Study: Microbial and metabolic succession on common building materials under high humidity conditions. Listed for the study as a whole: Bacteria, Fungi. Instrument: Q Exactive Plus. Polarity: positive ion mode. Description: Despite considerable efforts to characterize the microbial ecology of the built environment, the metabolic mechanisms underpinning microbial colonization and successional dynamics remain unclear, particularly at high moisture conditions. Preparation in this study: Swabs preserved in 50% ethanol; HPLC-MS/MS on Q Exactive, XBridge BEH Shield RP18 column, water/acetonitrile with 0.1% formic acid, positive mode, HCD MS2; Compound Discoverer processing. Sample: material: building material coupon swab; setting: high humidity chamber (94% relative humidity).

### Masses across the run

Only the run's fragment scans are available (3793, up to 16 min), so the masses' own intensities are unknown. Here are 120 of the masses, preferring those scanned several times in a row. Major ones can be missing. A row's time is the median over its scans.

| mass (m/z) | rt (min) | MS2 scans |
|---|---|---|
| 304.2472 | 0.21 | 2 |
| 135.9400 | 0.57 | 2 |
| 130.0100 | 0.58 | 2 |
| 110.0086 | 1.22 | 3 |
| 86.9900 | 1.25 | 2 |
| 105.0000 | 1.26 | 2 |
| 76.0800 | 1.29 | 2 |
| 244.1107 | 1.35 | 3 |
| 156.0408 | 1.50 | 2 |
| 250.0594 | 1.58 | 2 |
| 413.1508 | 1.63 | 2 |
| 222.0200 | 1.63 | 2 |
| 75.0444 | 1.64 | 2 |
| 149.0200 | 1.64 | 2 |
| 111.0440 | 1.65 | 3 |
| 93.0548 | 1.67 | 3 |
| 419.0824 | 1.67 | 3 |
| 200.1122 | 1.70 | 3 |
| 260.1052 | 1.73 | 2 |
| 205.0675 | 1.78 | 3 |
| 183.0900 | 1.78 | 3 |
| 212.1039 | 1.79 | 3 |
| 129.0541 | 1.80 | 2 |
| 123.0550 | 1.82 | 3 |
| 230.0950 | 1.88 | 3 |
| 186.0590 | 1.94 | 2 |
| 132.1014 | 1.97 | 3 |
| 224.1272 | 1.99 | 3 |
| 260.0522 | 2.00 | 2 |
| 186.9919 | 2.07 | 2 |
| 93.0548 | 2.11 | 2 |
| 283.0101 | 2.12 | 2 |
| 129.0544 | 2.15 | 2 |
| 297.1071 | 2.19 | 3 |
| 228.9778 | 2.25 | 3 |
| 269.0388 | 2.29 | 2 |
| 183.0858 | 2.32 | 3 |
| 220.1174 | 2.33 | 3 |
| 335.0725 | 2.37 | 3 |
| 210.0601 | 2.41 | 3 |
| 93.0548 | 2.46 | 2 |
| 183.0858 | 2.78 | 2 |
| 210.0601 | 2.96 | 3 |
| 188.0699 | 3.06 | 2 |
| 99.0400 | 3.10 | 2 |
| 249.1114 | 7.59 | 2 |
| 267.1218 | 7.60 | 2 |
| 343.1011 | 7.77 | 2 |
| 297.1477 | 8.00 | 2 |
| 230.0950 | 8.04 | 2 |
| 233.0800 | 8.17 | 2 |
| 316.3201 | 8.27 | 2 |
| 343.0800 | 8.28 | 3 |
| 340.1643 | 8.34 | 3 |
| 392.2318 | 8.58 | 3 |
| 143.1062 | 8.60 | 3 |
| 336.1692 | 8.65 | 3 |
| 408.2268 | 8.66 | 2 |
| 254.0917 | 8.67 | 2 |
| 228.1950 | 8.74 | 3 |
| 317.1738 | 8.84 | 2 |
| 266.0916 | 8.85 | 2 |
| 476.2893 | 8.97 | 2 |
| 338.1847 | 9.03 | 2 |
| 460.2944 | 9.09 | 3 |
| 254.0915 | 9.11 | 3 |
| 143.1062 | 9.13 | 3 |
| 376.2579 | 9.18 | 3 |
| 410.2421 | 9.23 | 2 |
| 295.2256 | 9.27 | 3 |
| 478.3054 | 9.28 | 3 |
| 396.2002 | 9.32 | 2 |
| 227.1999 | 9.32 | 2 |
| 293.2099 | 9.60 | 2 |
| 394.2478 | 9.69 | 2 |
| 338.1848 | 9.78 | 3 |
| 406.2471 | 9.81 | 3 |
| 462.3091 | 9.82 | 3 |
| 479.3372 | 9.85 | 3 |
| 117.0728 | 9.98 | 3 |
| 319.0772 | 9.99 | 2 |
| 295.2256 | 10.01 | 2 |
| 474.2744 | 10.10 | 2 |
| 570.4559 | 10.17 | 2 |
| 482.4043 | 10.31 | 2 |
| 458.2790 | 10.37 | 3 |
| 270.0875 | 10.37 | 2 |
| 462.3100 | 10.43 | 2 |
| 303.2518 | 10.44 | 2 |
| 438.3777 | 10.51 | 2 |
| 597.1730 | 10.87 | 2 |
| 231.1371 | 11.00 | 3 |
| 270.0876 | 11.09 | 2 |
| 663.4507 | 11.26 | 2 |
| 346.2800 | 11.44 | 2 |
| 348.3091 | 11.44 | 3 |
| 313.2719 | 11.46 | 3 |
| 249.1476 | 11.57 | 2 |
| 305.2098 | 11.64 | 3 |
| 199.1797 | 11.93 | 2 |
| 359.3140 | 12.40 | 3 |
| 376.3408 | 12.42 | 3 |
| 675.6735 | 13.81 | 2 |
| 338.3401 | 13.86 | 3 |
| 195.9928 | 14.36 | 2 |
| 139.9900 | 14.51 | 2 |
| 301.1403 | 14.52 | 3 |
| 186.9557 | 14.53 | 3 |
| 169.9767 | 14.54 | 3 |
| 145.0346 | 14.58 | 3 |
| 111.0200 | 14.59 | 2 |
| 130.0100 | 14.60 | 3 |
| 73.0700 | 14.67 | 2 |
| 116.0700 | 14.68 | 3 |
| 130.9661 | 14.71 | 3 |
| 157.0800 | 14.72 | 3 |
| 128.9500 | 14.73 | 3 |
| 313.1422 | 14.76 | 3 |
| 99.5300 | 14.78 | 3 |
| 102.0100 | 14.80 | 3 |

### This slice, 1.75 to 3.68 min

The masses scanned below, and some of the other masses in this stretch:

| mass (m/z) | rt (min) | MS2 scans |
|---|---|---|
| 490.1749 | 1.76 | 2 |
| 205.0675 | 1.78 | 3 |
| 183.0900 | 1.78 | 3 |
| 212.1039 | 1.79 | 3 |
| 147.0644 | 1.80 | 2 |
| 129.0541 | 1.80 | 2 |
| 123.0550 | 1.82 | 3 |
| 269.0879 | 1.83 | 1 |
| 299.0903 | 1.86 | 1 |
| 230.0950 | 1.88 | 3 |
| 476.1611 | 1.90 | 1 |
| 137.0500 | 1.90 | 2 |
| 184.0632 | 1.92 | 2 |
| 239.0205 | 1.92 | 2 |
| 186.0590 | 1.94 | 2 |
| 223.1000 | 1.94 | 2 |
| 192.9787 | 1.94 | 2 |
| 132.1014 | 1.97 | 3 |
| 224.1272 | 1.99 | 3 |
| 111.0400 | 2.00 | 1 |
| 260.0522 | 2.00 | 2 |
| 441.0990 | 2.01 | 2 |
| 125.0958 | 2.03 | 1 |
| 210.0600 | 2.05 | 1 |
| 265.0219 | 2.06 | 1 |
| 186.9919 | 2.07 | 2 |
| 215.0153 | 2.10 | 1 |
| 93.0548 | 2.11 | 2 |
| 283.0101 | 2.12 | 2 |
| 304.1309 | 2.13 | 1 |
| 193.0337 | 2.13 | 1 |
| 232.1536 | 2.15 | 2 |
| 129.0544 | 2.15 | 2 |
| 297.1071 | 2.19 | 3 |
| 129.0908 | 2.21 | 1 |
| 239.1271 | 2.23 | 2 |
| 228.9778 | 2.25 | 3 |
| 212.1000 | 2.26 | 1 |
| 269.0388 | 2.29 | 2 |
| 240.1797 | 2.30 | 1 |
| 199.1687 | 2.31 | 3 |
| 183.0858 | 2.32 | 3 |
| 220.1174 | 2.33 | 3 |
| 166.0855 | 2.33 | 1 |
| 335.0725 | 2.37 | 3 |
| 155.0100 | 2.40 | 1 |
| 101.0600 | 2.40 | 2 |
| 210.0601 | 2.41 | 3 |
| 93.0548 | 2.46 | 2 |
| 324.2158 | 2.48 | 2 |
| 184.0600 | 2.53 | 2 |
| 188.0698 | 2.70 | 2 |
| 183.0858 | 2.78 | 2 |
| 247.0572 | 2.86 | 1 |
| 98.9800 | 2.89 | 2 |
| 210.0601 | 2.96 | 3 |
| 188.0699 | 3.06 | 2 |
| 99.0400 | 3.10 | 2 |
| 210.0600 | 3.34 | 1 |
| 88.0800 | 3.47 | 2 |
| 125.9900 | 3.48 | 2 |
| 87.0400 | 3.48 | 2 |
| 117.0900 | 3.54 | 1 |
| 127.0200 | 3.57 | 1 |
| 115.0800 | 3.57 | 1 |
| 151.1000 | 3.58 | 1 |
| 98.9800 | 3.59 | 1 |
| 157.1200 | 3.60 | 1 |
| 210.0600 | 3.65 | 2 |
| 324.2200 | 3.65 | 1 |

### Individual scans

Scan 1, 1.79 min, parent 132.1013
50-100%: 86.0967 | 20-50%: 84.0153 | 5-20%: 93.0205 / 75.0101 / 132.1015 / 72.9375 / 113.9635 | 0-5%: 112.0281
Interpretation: Likely formula C6H13NO2 ([M+H]+, ion C6H14NO2+). (p = 0.95). Likely class: Carboxylic acids and derivatives.
Possible structures for C6H13NO2 [M+H]+ (probability):
  Leucine, CC(C)CC(N)C(=O)O, p=0.13
  Norleucine, CCCCC(N)C(=O)O, p=0.08
  other, p=0.79
Annotated peaks:
  m/z 86.0967 C5H12N+ (loss of CH2O2)
  m/z 132.1015 precursor

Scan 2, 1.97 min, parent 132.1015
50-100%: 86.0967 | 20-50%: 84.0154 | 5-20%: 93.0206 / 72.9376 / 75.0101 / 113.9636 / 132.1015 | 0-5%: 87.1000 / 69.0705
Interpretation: Likely formula C6H13NO2 ([M+H]+, ion C6H14NO2+). (p = 0.92). Likely class: Carboxylic acids and derivatives.
Possible structures for C6H13NO2 [M+H]+ (probability):
  Leucine, CC(C)CC(N)C(=O)O, p=0.13
  Norleucine, CCCCC(N)C(=O)O, p=0.03
  other, p=0.84
Annotated peaks:
  m/z 69.0705 C5H9+ (loss of CH5NO2)
  m/z 86.0967 C5H12N+ (loss of CH2O2)
  m/z 132.1015 precursor

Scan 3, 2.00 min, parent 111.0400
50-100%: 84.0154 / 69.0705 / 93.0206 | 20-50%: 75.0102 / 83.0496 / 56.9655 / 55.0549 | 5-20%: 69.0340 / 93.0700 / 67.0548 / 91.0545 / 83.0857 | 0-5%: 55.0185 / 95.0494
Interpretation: No formula scored well. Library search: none.

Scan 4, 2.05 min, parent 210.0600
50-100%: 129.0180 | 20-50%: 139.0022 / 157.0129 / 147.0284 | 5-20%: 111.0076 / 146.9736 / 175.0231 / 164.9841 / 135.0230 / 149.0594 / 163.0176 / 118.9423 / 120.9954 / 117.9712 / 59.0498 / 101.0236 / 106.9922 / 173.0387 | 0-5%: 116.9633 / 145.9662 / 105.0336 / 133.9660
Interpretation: Likely formula C6H8O7 ([M+NH4]+, ion C6H12NO7+). (p = 0.99).
Possible structures for C6H8O7 [M+NH4]+ (probability):
  Citric acid, O=C(O)CC(O)(CC(=O)O)C(=O)O, p=0.48
  2-(dioxiran-3-ylmethyl)-2-hydroxybutanedioic acid, O=C(O)CC(O)(CC1OO1)C(=O)O, p=0.04
  2-[(3R)-3,5,5-trihydroxy-2-oxooxolan-3-yl]acetic acid, O=C(O)CC1(O)CC(O)(O)OC1=O, p=0.03
  other, p=0.45
Annotated peaks:
  m/z 59.0498 C3H7O+ (loss of C3H5NO6)
  m/z 101.0236 C4H5O3+ (loss of C2H7NO4)
  m/z 111.0076 C5H3O3+
  m/z 129.0180 C5H5O4+
  m/z 147.0284 C5H7O5+ (loss of CH5NO2)
  m/z 157.0129 C6H5O5+ (loss of 2 H2O + NH3)
  m/z 175.0231 C6H7O6+ (loss of H2O + NH3)

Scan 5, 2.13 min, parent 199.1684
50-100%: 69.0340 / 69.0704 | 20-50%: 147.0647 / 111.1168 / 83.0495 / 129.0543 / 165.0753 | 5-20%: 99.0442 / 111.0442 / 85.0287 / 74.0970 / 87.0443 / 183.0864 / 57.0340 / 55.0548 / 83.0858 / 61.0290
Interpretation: Ion formula C12H23O2+; adduct and structure open. (p = 0.91).
Annotated peaks:
  m/z 55.0548 C4H7+ (loss of C8H16O2)
  m/z 57.0340 C3H5O+ (loss of C9H18O)
  m/z 61.0290 C2H5O2+ (loss of C10H18)
  m/z 69.0340 C4H5O+ (loss of C8H18O)
  m/z 69.0704 C5H9+ (loss of C7H14O2)
  m/z 83.0495 C5H7O+ (loss of C7H16O)
  m/z 83.0858 C6H11+ (loss of C6H12O2)
  m/z 85.0287 C4H5O2+ (loss of C8H18)
  m/z 87.0443 C4H7O2+ (loss of C8H16)
  m/z 99.0442 C5H7O2+ (loss of C7H16)
  m/z 111.1168 C8H15+ (loss of C4H8O2)

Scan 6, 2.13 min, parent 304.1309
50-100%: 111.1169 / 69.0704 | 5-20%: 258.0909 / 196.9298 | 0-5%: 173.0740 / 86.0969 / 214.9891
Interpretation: Losses from the precursor: C2H6O to 258.0909. Small ions: 111.1169 C8H15+, 69.0704 C5H9+. Ranked ion formulas (unconfirmed): C12H22N3O4S+ 0.22; C20H18NO2+ 0.10. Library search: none.

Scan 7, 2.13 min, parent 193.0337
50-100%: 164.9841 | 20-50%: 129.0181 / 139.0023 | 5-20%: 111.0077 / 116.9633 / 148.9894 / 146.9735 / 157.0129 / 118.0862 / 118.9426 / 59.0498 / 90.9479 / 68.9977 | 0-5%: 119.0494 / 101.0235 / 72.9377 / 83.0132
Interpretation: Elutes with scan 4, and together they fit one molecule, C6H8O7, as [M+NH4]+ there and [M+H]+ here. Tentatively Citric acid, O=C(O)CC(O)(CC(=O)O)C(=O)O (C6H8O7, [M+H]+). Some main peaks are unassigned, so the spectrum may be mixed.

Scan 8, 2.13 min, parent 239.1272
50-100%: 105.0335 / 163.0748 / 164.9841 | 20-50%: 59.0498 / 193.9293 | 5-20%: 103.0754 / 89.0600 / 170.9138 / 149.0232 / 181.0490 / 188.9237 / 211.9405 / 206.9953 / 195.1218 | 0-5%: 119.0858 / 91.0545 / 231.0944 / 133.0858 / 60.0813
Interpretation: Likely formula C13H18O4 ([M+H]+, ion C13H19O4+). (p = 0.94).
Possible structures for C13H18O4 [M+H]+ (probability):
  2-[2-(2-methoxyethoxy)ethoxy]-1-phenylethanone, COCCOCCOCC(=O)c1ccccc1, p=0.14
  1-(2-hydroxypropoxy)propan-2-yl benzoate, CC(O)COCC(C)OC(=O)c1ccccc1, p=0.09
  other, p=0.77
Annotated peaks:
  m/z 59.0498 C3H7O+ (loss of C10H12O3)
  m/z 89.0600 C4H9O2+ (loss of C9H10O2)
  m/z 91.0545 C7H7+ (loss of C6H12O4)
  m/z 103.0754 C5H11O2+ (loss of C8H8O2)
  m/z 105.0335 C7H5O+ (loss of C6H14O3)
  m/z 119.0858 C9H11+ (loss of C4H8O4)
  m/z 133.0858 C6H13O3+ (loss of C7H6O)
  m/z 163.0748 C10H11O2+ (loss of C3H8O2)
  m/z 181.0490 C9H9O4+ (loss of C4H10)

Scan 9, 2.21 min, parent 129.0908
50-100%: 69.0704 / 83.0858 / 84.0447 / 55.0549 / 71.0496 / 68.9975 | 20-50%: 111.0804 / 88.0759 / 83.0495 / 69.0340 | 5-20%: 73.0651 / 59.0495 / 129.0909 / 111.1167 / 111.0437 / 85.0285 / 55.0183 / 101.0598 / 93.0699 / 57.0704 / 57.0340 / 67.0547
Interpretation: Likely formula C7H12O2 ([M+H]+, ion C7H13O2+). (p = 0.90).
Annotated peaks:
  m/z 55.0183 C3H3O+ (loss of C4H10O)
  m/z 55.0549 C4H7+ (loss of C3H6O2)
  m/z 57.0340 C3H5O+ (loss of C4H8O)
  m/z 57.0704 C4H9+ (loss of C3H4O2)
  m/z 59.0495 C3H7O+ (loss of C4H6O)
  m/z 67.0547 C5H7+ (loss of C2H6O2)
  m/z 69.0340 C4H5O+ (loss of C3H8O)
  m/z 69.0704 C5H9+ (loss of C2H4O2)
  m/z 71.0496 C4H7O+ (loss of C3H6O)
  m/z 73.0651 C4H9O+ (loss of C3H4O)
  m/z 83.0495 C5H7O+ (loss of C2H6O)
  m/z 83.0858 C6H11+ (loss of CH2O2)
  m/z 85.0285 C4H5O2+ (loss of C3H8)
  m/z 93.0699 C7H9+ (loss of 2 H2O)
  m/z 101.0598 C5H9O2+ (loss of C2H4)
  m/z 111.0804 C7H11O+ (loss of H2O)
  m/z 129.0909 precursor

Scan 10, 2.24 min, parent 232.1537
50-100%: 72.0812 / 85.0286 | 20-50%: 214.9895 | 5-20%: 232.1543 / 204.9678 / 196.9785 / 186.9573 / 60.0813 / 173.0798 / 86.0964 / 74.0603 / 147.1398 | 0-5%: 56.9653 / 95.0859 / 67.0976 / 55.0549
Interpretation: acylcarnitine; CAR 4:0; C11H21NO4; [M+H]+.
Annotated peaks:
  m/z 55.0549 C4H7+ (loss of C7H15NO4)
  m/z 60.0813 C3H10N+ (loss of C8H12O4)
  m/z 72.0812 C4H10N+ (loss of C7H12O4)
  m/z 74.0603 C3H8NO+ (loss of C8H14O3)
  m/z 85.0286 C4H5O2+ (loss of C7H17NO2)
  m/z 86.0964 C5H12N+ (loss of C6H10O4)
  m/z 95.0859 C7H11+ (loss of C4H11NO4)
  m/z 173.0798 C8H13O4+ (loss of C3H9N)
  m/z 232.1543 precursor

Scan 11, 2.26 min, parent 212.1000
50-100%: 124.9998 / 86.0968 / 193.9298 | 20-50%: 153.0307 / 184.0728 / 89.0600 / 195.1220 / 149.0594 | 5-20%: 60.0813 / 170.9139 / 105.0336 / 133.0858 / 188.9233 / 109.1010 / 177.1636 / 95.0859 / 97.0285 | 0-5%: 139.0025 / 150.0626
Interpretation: Small ions: 133.0858 C6H13O3+, 89.0600 C4H9O2+, 86.0968 C5H12N+, 60.0813 C3H10N+. No formula scored well. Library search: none.

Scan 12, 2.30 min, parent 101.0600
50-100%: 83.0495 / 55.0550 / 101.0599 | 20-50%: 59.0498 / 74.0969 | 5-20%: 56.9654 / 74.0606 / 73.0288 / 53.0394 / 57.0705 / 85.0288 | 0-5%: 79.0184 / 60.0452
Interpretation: Likely formula C5H8O2 ([M+H]+, ion C5H9O2+). (p = 0.99).
Possible structures for C5H8O2 [M+H]+ (probability):
  Acetylacetone, CC(=O)CC(C)=O, p=0.35
  4-Oxopentanal, CC(=O)CCC=O, p=0.10
  Glutaraldehyde, O=CCCCC=O, p=0.09
  other, p=0.46
Annotated peaks:
  m/z 53.0394 C4H5+ (loss of CH4O2)
  m/z 55.0550 C4H7+ (loss of CH2O2)
  m/z 57.0705 C4H9+ (loss of CO2)
  m/z 59.0498 C3H7O+ (loss of C2H2O)
  m/z 73.0288 C3H5O2+ (loss of C2H4)
  m/z 83.0495 C5H7O+ (loss of H2O)
  m/z 85.0288 C4H5O2+ (loss of CH4)
  m/z 101.0599 precursor

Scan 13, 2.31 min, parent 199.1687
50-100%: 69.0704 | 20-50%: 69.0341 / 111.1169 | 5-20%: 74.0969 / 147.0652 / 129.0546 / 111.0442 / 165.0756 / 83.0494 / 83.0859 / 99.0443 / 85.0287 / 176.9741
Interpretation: Ion formula C12H23O2+; adduct and structure open. (p = 0.91).
Annotated peaks:
  m/z 69.0341 C4H5O+ (loss of C8H18O)
  m/z 69.0704 C5H9+ (loss of C7H14O2)
  m/z 83.0494 C5H7O+ (loss of C7H16O)
  m/z 83.0859 C6H11+ (loss of C6H12O2)
  m/z 85.0287 C4H5O2+ (loss of C8H18)
  m/z 99.0443 C5H7O2+ (loss of C7H16)
  m/z 111.1169 C8H15+ (loss of C4H8O2)

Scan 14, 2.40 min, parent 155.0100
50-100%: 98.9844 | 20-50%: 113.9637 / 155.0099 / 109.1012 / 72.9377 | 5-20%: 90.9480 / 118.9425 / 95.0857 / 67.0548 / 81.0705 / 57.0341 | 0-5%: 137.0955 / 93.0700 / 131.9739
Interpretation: Ion formula C3H8O5P+; adduct and structure open.

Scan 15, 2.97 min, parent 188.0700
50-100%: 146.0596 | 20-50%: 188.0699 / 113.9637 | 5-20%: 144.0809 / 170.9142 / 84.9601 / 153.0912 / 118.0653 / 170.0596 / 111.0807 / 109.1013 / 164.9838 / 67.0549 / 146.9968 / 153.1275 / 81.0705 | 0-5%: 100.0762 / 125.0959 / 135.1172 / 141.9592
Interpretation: Ion formula C11H10NO2+; adduct and structure open. (p = 0.99).
Annotated peaks:
  m/z 67.0549 C5H7+ (loss of C6H3NO2)
  m/z 118.0653 C8H8N+ (loss of C3H2O2)
  m/z 144.0809 C10H10N+ (loss of CO2)
  m/z 146.0596 C9H8NO+ (loss of C2H2O)
  m/z 170.0596 C11H8NO+ (loss of H2O)
  m/z 188.0699 precursor

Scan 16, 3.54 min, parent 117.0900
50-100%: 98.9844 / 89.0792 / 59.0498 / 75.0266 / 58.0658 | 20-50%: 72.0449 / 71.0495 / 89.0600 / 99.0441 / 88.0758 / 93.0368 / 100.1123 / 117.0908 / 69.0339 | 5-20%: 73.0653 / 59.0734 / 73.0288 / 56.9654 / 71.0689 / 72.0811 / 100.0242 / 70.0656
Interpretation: Ion formula C6H13O2+; adduct and structure open. Some main peaks are unassigned, so the spectrum may be mixed.

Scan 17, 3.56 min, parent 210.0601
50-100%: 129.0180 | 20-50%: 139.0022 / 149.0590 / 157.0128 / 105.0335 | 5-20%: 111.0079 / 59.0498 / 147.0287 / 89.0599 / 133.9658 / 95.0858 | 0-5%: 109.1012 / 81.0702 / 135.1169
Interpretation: Likely Citric acid, O=C(O)CC(O)(CC(=O)O)C(=O)O (C6H8O7, [M+NH4]+). (p = 0.83). Likely class: Carboxylic acids and derivatives.
Possible structures for C6H8O7 [M+NH4]+ (probability):
  Citric acid, O=C(O)CC(O)(CC(=O)O)C(=O)O, p=0.83
  other, p=0.17
Annotated peaks:
  m/z 59.0498 C3H7O+ (loss of C3H5NO6)
  m/z 89.0599 C4H9O2+ (loss of C2H3NO5)
  m/z 111.0079 C5H3O3+
  m/z 129.0180 C5H5O4+
  m/z 147.0287 C5H7O5+ (loss of CH5NO2)
  m/z 157.0128 C6H5O5+ (loss of 2 H2O + NH3)

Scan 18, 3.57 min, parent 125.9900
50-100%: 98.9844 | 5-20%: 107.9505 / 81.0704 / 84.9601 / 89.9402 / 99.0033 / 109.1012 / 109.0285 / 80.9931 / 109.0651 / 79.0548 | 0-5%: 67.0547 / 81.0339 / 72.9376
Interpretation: No formula scored well. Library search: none.

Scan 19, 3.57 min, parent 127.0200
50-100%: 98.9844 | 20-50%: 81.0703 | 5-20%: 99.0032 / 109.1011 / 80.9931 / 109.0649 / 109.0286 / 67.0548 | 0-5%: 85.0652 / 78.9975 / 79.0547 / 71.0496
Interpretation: Small ions: 67.0548 C5H7+. No formula scored well. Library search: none.

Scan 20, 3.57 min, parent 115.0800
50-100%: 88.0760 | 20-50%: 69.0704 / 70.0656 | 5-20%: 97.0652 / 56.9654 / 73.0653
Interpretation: No formula scored well. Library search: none.

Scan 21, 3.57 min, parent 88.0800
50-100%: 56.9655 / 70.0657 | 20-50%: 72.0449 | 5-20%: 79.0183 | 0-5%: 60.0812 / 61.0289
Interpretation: No formula scored well. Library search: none.

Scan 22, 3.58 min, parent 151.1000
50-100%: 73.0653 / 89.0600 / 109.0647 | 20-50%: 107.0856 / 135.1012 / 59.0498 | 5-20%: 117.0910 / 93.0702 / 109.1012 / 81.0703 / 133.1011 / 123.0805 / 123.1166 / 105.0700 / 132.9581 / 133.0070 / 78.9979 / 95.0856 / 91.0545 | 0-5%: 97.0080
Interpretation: Small ions: 123.0805 C8H11O+, 109.1012 C8H13+, 109.0647 C7H9O+, 107.0856 C8H11+, 105.0700 C8H9+, 95.0856 C7H11+, 93.0702 C7H9+, 91.0545 C7H7+, 81.0703 C6H9+. No formula scored well. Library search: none.

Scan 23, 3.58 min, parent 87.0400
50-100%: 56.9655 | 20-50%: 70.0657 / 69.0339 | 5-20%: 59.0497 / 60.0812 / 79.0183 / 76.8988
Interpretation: No formula scored well. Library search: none.

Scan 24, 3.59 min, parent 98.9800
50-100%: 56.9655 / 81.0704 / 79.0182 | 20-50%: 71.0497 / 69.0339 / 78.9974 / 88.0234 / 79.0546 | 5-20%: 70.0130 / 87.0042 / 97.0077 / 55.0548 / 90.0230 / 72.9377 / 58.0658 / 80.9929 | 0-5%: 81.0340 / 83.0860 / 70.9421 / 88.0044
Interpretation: No formula scored well. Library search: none.

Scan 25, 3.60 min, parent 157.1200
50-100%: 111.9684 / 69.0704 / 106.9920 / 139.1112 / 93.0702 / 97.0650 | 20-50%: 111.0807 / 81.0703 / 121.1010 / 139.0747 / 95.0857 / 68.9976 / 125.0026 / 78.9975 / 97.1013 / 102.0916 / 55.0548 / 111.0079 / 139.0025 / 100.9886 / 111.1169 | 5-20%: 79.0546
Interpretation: Ion formula C9H17O2+; adduct and structure open. (p = 0.92).
Annotated peaks:
  m/z 55.0548 C4H7+ (loss of C5H10O2)
  m/z 69.0704 C5H9+ (loss of C4H8O2)
  m/z 79.0546 C6H7+
  m/z 81.0703 C6H9+ (loss of C3H8O2)
  m/z 93.0702 C7H9+
  m/z 95.0857 C7H11+ (loss of C2H6O2)
  m/z 97.0650 C6H9O+ (loss of C3H8O)
  m/z 97.1013 C7H13+ (loss of C2H4O2)
  m/z 111.0807 C7H11O+ (loss of C2H6O)
  m/z 111.1169 C8H15+ (loss of CH2O2)
  m/z 121.1010 C9H13+ (loss of 2 H2O)
  m/z 139.1112 C9H15O+ (loss of H2O)

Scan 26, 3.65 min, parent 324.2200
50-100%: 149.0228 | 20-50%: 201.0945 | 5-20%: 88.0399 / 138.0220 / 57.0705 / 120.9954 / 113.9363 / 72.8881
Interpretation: Small ions: 88.0399 C3H6NO2+, 57.0705 C4H9+. Ranked ion formulas (unconfirmed): C15H34NO4S+ 0.09. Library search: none.

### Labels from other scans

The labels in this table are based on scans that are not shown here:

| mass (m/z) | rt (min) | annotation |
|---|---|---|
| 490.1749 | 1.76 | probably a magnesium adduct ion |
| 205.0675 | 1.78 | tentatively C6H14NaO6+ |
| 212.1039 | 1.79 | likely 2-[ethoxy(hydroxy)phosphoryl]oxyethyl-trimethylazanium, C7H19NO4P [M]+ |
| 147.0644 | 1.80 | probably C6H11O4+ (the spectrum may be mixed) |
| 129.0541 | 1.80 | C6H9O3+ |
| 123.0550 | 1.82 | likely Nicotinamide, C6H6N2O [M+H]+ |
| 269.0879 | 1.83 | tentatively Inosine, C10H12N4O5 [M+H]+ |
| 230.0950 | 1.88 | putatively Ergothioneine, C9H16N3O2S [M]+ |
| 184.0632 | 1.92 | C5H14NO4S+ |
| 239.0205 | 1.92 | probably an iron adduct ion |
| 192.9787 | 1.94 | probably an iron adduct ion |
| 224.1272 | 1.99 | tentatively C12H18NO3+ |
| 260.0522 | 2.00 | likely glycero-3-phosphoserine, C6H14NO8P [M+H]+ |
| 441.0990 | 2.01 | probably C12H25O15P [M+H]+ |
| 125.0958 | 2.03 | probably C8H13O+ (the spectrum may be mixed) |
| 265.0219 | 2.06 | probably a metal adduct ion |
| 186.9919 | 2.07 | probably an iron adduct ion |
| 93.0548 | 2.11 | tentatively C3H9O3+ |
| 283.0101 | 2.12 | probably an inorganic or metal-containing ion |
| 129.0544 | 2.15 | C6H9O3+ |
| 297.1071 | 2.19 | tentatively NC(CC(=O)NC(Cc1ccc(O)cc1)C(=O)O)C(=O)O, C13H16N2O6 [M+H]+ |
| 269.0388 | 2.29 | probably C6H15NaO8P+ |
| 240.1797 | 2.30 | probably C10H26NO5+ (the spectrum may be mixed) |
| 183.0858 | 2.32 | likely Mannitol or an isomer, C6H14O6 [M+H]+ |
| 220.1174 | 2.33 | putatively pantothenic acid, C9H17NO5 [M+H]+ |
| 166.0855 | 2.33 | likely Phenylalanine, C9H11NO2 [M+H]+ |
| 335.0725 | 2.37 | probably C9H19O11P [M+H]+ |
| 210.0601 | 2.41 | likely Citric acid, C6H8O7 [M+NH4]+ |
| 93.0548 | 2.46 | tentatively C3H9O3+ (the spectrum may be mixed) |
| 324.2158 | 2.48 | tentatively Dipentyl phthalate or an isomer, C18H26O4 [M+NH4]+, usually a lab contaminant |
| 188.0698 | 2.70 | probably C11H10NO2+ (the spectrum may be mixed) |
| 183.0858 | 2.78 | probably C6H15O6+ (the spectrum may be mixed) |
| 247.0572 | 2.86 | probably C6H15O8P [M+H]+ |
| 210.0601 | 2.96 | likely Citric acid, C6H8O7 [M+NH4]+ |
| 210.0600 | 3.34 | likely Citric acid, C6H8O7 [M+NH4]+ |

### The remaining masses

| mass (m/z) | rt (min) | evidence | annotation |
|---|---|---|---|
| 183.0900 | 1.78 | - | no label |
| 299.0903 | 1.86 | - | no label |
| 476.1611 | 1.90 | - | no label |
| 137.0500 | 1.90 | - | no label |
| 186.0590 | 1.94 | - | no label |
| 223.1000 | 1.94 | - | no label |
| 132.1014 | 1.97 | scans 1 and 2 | probably C6H13NO2 [M+H]+ |
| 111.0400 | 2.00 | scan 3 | no label |
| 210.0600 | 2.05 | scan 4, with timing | probably [M+NH4]+ of the molecule that gives 193.0337 (tentatively Citric acid) |
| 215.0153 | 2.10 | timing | probably [M+Na]+ of the molecule that gives 193.0337 (tentatively Citric acid) |
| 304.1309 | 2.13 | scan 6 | no label |
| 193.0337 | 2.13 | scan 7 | tentatively Citric acid, C6H8O7 [M+H]+ (the spectrum may be mixed) |
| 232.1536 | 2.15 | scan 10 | CAR 4:0, C11H21NO4 [M+H]+ |
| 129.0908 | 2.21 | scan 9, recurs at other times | probably C7H12O2 [M+H]+ (perhaps background, or a peak's tail) |
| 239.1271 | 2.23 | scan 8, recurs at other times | probably C13H18O4 [M+H]+ (perhaps background, or a peak's tail) |
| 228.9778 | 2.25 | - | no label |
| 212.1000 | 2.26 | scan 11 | no label |
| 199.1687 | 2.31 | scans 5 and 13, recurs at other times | C12H23O2+ (perhaps background, or a peak's tail) |
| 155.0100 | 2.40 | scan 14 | probably C3H8O5P+ |
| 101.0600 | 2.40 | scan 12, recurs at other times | probably C5H8O2 [M+H]+ (perhaps background, or a peak's tail) |
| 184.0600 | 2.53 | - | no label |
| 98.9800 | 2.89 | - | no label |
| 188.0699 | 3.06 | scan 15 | C11H10NO2+ |
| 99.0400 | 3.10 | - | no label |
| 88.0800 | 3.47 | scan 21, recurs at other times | no label (perhaps background, or a peak's tail) |
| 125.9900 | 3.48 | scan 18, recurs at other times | no label (perhaps background, or a peak's tail) |
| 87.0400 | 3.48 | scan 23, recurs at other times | no label (perhaps background, or a peak's tail) |
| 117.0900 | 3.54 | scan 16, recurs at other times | probably C6H13O2+ (the spectrum may be mixed) (perhaps background, or a peak's tail) |
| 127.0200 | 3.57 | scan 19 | no label |
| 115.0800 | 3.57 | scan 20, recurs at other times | no label (perhaps background, or a peak's tail) |
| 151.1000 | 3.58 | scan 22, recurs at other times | no label (perhaps background, or a peak's tail) |
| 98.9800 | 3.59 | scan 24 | no label |
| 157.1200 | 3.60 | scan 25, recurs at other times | C9H17O2+ (perhaps background, or a peak's tail) |
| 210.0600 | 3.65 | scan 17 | likely Citric acid, C6H8O7 [M+NH4]+ |
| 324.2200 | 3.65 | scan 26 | no label |

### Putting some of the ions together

- At 2.13 min, 3 masses probably come from one molecule, tentatively Citric acid (C6H8O7): 193.0337 [M+H]+, 215.0153 [M+Na]+ and 210.0600 [M+NH4]+.